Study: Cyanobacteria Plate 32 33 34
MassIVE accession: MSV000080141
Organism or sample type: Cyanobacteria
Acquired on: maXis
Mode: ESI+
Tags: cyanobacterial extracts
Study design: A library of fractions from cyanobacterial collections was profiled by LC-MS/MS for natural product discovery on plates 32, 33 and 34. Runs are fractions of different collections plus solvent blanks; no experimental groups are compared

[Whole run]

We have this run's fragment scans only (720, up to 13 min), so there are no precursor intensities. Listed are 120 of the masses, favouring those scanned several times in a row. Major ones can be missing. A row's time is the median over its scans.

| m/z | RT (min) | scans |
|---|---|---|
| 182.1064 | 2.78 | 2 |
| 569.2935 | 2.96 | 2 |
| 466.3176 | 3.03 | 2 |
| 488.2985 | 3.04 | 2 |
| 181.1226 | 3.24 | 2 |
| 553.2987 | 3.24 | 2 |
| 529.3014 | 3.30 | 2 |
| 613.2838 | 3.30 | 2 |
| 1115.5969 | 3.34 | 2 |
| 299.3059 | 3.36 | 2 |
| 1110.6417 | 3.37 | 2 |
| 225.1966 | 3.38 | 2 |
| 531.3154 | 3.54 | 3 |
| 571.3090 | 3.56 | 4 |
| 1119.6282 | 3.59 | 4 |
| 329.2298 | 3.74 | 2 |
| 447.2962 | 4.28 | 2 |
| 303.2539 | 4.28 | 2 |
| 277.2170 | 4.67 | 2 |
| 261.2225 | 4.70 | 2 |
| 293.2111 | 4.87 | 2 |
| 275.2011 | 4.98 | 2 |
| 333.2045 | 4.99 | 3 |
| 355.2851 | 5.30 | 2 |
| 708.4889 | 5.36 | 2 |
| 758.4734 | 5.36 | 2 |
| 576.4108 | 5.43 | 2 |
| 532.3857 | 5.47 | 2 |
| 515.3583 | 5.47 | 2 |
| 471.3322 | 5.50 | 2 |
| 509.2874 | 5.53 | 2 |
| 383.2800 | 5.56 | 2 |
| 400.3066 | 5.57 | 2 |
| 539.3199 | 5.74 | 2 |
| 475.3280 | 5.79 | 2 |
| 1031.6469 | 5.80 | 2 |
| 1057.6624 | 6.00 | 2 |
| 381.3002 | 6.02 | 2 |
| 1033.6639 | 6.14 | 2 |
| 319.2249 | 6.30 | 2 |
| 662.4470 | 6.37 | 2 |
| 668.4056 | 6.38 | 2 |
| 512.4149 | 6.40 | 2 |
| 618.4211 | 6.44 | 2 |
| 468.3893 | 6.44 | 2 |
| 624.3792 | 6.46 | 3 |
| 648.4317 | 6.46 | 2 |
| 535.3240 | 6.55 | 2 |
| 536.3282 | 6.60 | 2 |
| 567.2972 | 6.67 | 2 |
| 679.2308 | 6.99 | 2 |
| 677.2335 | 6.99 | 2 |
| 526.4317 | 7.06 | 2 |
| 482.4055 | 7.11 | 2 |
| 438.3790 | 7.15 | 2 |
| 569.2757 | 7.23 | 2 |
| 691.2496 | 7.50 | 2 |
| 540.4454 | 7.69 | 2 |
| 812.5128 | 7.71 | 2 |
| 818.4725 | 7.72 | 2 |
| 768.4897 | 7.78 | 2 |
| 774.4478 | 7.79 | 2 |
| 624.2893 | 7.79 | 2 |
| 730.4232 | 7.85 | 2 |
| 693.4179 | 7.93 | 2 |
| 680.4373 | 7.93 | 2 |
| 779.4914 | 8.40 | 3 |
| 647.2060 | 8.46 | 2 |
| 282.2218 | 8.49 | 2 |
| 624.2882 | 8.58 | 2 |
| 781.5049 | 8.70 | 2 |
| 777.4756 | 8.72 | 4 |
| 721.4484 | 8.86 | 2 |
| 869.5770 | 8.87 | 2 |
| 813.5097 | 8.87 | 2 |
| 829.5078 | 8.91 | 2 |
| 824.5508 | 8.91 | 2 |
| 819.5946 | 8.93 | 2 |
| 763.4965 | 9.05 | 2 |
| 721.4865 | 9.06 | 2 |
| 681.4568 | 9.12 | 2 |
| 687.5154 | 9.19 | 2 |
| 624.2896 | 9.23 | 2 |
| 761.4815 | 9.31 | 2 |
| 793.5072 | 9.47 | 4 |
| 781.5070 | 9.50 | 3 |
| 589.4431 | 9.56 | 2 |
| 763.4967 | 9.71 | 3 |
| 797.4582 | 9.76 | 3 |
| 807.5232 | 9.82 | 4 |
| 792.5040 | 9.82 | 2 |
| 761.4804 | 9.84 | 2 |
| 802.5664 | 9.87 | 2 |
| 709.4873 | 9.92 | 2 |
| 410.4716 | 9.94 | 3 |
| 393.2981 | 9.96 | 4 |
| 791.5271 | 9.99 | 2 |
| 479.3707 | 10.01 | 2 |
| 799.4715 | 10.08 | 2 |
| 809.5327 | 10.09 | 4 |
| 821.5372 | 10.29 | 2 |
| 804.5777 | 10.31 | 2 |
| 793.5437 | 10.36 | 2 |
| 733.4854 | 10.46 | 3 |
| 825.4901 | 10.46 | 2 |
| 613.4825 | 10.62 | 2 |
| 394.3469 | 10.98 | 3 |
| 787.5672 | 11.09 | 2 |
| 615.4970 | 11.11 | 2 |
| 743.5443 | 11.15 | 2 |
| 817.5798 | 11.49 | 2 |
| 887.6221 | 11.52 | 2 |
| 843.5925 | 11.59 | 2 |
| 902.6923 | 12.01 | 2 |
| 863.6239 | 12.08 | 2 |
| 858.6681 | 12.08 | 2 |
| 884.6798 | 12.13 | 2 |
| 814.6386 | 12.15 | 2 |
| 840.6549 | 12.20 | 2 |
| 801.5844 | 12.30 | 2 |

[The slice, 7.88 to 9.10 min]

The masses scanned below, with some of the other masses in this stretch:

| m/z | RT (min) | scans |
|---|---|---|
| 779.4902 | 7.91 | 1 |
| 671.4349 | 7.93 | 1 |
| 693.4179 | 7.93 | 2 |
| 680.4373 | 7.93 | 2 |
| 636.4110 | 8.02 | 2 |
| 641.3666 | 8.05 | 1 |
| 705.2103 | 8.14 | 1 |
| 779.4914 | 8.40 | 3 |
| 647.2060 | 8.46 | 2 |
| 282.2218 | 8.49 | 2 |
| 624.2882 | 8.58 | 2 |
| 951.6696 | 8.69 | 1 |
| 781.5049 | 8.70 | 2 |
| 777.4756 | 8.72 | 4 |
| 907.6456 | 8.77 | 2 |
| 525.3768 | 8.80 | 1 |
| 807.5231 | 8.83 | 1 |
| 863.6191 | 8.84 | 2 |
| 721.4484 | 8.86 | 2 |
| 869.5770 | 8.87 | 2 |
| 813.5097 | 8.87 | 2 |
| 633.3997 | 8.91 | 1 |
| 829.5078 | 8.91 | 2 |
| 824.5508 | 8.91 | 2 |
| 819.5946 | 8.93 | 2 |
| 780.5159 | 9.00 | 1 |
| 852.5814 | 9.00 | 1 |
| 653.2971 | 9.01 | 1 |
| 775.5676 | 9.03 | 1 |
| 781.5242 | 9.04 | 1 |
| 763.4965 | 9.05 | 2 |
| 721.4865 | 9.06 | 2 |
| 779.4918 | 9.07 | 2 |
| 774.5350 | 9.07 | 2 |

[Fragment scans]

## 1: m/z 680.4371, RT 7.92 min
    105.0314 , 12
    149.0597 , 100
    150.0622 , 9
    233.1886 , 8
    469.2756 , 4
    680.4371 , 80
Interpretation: Tentatively CCCCCCCCc1ccc(OCCOCCOCCOCCOCCOCCOCCOCCOC(=O)c2ccccc2)cc1 (C37H58O10, [M+NH4]+).
Candidates for C37H58O10 [M+NH4]+, with the chance of each: CCCCCCCCc1ccc(OCCOCCOCCOCCOCCOCCOCCOCCOC(=O)c2ccccc2)cc1: 0.66; something else: 0.34
Fragment ions: 149.0597: C9H9O2+; 233.1886: C16H25O+; 680.4371: C37H62NO10+ (precursor)

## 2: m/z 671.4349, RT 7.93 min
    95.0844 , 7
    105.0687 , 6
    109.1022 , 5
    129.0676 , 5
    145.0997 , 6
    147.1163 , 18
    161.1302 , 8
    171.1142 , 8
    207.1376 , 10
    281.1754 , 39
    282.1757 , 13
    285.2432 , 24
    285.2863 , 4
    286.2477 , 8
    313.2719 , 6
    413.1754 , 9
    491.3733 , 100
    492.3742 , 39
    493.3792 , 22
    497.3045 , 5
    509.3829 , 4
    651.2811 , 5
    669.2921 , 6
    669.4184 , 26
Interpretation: Tentative composition C36H63O11+.
Fragment ions: 95.0844: C7H11+; 105.0687: C8H9+; 147.1163: C11H15+; 207.1376: C13H19O2+; 281.1754: C16H25O4+; 285.2432: C17H33O3+; 313.2719: C19H37O3+; 491.3733: C30H51O5+; 509.3829: C30H53O6+

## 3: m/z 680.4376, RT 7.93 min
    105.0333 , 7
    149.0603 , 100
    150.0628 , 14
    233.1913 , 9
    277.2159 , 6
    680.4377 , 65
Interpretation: Tentatively CCCCCCCCc1ccc(OCCOCCOCCOCCOCCOCCOCCOCCOC(=O)c2ccccc2)cc1 (C37H58O10, [M+NH4]+).
Candidates for C37H58O10 [M+NH4]+, with the chance of each: CCCCCCCCc1ccc(OCCOCCOCCOCCOCCOCCOCCOCCOC(=O)c2ccccc2)cc1: 0.68; something else: 0.32
Fragment ions: 105.0333: C7H5O+; 149.0603: C9H9O2+; 233.1913: C16H25O+; 277.2159: C18H29O2+; 680.4377: C37H62NO10+ (precursor)

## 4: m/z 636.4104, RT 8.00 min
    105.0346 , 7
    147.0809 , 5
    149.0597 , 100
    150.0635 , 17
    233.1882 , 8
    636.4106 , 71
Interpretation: C35H58NO9+; most likely C35H54O9 as [M+NH4]+. No structure assigned. Likely class: Benzene and substituted derivatives.
Candidates for C35H54O9 [M+NH4]+, with the chance of each: CC(C)(C)CC(C)(C)c1ccc(OCCOCCOCCOCCOCCOCCOCCOC(=O)c2ccccc2)cc1 (in silico): 0.17; CCCCCCCCc1ccc(OCCOCCOCCOCCOCCOCCOCCOC(=O)c2ccccc2)cc1: 0.04; something else: 0.79
Fragment ions: 147.0809: C10H11O+; 149.0597: C9H9O2+; 636.4106: C35H58NO9+ (precursor)

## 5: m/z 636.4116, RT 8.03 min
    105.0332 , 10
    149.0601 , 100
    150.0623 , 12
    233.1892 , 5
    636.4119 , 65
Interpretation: C35H58NO9+; most likely C35H54O9 as [M+NH4]+. No structure assigned. Likely class: Benzene and substituted derivatives.
Candidates for C35H54O9 [M+NH4]+, with the chance of each: CC(C)(C)CC(C)(C)c1ccc(OCCOCCOCCOCCOCCOCCOCCOC(=O)c2ccccc2)cc1 (in silico): 0.17; CCCCCCCCc1ccc(OCCOCCOCCOCCOCCOCCOCCOC(=O)c2ccccc2)cc1: 0.04; something else: 0.79
Fragment ions: 105.0332: C7H5O+; 149.0601: C9H9O2+; 233.1892: C16H25O+; 636.4119: C35H58NO9+ (precursor)

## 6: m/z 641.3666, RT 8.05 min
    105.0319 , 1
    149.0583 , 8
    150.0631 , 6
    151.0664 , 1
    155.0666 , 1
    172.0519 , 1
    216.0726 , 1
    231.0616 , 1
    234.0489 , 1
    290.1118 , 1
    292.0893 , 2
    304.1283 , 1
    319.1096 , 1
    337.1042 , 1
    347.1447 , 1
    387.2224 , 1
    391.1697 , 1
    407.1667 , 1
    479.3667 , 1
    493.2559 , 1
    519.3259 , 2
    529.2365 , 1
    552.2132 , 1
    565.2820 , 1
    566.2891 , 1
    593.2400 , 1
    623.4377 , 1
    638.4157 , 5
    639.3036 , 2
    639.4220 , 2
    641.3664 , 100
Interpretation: Appears at about the same time as scan 4, and together they fit one molecule, C35H54O9, as [M+NH4]+ there and [M+Na]+ here. That would make the ion C35H54NaO9+.

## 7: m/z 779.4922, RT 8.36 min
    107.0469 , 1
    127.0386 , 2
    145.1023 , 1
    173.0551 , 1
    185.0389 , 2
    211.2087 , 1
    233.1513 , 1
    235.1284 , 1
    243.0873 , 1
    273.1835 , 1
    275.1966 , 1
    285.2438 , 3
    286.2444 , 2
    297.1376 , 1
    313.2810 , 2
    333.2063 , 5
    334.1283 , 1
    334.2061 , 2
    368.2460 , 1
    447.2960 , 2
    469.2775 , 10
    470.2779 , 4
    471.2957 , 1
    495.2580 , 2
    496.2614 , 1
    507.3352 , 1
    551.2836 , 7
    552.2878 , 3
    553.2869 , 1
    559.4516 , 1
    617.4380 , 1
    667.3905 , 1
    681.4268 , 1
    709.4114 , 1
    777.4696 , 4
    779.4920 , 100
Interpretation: Losses from the precursor: C6H10O5 to 617.4380. Small ions: 173.0551 C6H9N2O4+. No formula scored well. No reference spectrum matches.

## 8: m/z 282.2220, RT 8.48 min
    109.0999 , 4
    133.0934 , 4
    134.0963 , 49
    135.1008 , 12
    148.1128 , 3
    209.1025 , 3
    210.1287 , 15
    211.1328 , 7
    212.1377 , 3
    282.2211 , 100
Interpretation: C20H28N+; most likely C20H27N as [M+H]+. No structure assigned. Likely class: Benzene and substituted derivatives. This scan alone may not settle the call.
Candidates for C20H27N [M+H]+, with the chance of each: N-phenyl-4-(2,4,4-trimethylpentan-2-yl)aniline, CC(C)(C)CC(C)(C)c1ccc(Nc2ccccc2)cc1: 0.29; DBDPA, CC(C)(C)c1ccc(Nc2ccc(C(C)(C)C)cc2)cc1: 0.03; something else: 0.68
Fragment ions: 134.0963: C9H12N+; 148.1128: C10H14N+; 210.1287: C15H16N+ loss of C5H12; 282.2211: C20H28N+ (precursor)

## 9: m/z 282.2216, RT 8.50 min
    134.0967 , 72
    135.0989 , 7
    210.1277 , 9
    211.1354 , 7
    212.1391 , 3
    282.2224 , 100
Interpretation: Tentatively N-phenyl-4-(2,4,4-trimethylpentan-2-yl)aniline, CC(C)(C)CC(C)(C)c1ccc(Nc2ccccc2)cc1 (C20H27N, [M+H]+).
Candidates for C20H27N [M+H]+, with the chance of each: N-phenyl-4-(2,4,4-trimethylpentan-2-yl)aniline, CC(C)(C)CC(C)(C)c1ccc(Nc2ccccc2)cc1: 0.57; DBDPA, CC(C)(C)c1ccc(Nc2ccc(C(C)(C)C)cc2)cc1: 0.10; 4-(2-methylheptan-2-yl)-N-phenylaniline, CCCCCC(C)(C)c1ccc(Nc2ccccc2)cc1: 0.06; something else: 0.27
Fragment ions: 134.0967: C9H12N+; 210.1277: C15H16N+ loss of C5H12; 282.2224: C20H28N+ (precursor)

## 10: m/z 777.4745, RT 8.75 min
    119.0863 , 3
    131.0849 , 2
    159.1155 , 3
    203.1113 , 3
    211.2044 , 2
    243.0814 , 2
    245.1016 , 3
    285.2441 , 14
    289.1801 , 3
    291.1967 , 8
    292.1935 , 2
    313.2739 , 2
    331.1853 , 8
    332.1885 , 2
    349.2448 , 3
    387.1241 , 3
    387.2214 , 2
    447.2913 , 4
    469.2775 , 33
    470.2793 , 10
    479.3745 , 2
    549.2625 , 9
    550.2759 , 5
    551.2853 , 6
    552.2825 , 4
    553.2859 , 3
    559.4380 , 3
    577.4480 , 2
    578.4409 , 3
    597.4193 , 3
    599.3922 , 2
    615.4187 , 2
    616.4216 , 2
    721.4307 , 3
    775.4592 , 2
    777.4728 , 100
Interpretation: Small ions: 131.0849 C10H11+, 119.0863 C9H11+. No formula scored well. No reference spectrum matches.

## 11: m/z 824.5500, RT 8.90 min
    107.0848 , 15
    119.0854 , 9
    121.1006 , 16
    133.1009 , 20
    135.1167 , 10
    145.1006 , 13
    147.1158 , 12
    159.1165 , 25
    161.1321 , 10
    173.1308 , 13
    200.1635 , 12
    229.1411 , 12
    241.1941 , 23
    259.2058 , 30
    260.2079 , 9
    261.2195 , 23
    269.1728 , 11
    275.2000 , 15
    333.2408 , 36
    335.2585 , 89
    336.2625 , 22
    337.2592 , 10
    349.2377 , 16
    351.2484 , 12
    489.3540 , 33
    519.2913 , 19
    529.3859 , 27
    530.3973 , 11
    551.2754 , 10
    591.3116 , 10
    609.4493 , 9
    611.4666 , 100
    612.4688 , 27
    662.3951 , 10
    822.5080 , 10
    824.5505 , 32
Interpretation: Small ions: 161.1321 C12H17+, 159.1165 C12H15+, 145.1006 C11H13+, 135.1167 C10H15+, 133.1009 C10H13+, 121.1006 C9H13+, 119.0854 C9H11+, 107.0848 C8H11+. No formula scored well. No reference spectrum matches.

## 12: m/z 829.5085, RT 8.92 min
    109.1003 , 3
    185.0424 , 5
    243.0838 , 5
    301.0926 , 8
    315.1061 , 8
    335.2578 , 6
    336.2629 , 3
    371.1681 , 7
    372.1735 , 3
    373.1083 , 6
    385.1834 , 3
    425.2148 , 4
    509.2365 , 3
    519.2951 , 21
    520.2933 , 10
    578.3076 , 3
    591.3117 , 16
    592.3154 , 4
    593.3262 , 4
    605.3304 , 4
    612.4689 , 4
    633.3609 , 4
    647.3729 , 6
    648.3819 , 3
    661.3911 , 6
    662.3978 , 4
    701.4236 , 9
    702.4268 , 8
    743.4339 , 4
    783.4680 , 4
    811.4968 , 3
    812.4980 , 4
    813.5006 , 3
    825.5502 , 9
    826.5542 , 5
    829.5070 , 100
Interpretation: Losses from the precursor: H2O to 811.4968, C2H6O to 783.4680. No formula scored well. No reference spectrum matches.

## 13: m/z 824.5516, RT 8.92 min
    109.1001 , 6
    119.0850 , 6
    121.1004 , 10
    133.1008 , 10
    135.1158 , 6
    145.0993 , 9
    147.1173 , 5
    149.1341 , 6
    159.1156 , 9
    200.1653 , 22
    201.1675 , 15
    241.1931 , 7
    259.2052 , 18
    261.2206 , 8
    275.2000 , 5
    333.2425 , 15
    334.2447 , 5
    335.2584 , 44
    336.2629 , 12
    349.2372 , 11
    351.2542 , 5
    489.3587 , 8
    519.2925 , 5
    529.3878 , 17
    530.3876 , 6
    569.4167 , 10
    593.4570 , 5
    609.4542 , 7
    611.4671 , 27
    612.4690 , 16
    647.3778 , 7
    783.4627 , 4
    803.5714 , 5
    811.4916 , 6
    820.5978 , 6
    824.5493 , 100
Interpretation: Small ions: 147.1173 C11H15+, 133.1008 C10H13+, 121.1004 C9H13+, 119.0850 C9H11+. No formula scored well. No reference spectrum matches.

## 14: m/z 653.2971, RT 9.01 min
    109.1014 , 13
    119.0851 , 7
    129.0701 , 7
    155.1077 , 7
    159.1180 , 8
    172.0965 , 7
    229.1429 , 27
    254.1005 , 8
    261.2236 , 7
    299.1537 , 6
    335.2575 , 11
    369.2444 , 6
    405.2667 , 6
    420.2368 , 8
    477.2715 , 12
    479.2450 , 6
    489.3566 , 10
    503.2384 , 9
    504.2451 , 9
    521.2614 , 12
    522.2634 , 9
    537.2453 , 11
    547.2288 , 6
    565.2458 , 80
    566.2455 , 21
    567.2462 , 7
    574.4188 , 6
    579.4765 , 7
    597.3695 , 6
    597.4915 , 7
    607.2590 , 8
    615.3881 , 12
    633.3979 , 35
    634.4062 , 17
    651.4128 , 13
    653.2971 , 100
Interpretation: Tentative composition C37H41N4O7+. This scan alone may not settle the call.
Fragment ions: 109.1014: C8H13+; 119.0851: C9H11+; 129.0701: C10H9+; 155.1077: C9H15O2+; 172.0965: C8H14NO3+; 229.1429: C12H21O4+; 299.1537: C21H19N2+; 405.2667: C25H33N4O+; 420.2368: C23H34NO6+; 504.2451: C36H30N3+; 521.2614: C30H37N2O6+; 522.2634: C34H36NO4+; 537.2453: C29H35N3O7+•; 565.2458: C33H33N4O5+ loss of C4H8O2; 653.2971: C37H41N4O7+ (precursor)

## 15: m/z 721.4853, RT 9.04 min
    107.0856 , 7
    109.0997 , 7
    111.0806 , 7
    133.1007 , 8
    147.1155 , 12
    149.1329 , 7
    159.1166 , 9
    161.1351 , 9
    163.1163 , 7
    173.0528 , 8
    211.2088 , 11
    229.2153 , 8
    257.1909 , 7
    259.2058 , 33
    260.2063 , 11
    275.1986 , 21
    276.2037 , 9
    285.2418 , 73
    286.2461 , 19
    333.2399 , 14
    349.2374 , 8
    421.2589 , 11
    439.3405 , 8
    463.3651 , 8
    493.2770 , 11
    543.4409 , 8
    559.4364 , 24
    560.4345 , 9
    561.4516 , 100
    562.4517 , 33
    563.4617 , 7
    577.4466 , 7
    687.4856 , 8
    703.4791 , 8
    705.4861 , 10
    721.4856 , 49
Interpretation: Small ions: 159.1166 C12H15+, 149.1329 C11H17+, 133.1007 C10H13+, 107.0856 C8H11+. No formula scored well. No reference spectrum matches.

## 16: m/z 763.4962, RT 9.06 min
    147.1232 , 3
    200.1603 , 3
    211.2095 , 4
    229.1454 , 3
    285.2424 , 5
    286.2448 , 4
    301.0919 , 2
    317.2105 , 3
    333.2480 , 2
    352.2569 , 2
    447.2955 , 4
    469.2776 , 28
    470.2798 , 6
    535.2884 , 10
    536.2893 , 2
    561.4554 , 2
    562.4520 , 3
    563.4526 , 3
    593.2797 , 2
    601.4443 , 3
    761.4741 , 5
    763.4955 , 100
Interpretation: Losses from the precursor: C6H10O5 to 601.4443. Small ions: 147.1232 C5H15N4O+. No formula scored well. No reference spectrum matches.

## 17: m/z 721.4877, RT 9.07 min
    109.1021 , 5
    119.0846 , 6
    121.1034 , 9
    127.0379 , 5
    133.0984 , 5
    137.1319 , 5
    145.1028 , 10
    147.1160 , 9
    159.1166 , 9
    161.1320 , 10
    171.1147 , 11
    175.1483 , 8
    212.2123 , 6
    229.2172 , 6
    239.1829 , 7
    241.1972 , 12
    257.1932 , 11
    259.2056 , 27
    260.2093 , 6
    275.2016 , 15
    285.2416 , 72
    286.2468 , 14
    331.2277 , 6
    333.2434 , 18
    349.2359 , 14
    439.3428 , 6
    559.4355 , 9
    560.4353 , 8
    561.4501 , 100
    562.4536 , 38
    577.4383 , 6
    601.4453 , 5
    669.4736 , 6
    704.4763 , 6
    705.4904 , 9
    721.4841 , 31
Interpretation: Small ions: 161.1320 C12H17+, 159.1166 C12H15+, 147.1160 C11H15+, 137.1319 C10H17+, 109.1021 C8H13+. No formula scored well. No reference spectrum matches.

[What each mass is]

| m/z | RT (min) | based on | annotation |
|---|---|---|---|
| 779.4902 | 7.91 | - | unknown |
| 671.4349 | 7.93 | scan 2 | tentatively C36H63O11+ |
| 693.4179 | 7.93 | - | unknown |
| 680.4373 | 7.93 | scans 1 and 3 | tentatively CCCCCCCCc1ccc(OCCOCCOCCOCCOCCOCCOCCOCCOC(=O)c2ccccc2)cc1, C37H58O10 [M+NH4]+, usually a lab contaminant |
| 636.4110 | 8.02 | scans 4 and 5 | probably C35H54O9 [M+NH4]+, in a PEG-type series, so probably a contaminant |
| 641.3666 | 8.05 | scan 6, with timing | probably [M+Na]+ of the molecule that gives 636.4110 (C35H54O9), in a PEG-type series, so probably a contaminant |
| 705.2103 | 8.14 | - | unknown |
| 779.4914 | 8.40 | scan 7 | unknown |
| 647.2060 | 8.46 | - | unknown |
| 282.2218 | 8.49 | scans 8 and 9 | tentatively N-phenyl-4-(2,4,4-trimethylpentan-2-yl)aniline, C20H27N [M+H]+, usually a lab contaminant |
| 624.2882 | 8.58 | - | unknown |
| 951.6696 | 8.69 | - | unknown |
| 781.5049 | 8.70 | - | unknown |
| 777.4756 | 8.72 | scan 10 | unknown |
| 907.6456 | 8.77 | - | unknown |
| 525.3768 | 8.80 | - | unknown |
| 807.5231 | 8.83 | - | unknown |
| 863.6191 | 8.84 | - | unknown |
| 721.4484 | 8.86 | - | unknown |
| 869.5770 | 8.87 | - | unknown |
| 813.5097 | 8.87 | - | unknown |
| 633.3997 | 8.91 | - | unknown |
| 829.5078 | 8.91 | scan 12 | unknown |
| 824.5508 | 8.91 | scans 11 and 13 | unknown |
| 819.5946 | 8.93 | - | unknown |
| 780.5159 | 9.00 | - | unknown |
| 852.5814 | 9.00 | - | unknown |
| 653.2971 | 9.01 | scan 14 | tentatively C37H41N4O7+ |
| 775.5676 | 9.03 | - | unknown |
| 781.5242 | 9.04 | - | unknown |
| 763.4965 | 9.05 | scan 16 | unknown |
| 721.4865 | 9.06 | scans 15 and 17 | unknown |
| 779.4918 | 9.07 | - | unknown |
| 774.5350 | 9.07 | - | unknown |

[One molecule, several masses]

- At 8.02 min, 2 masses probably come from one molecule, C35H54O9, in a PEG-type series, so probably a contaminant: 636.4110 [M+NH4]+ and 641.3666 [M+Na]+.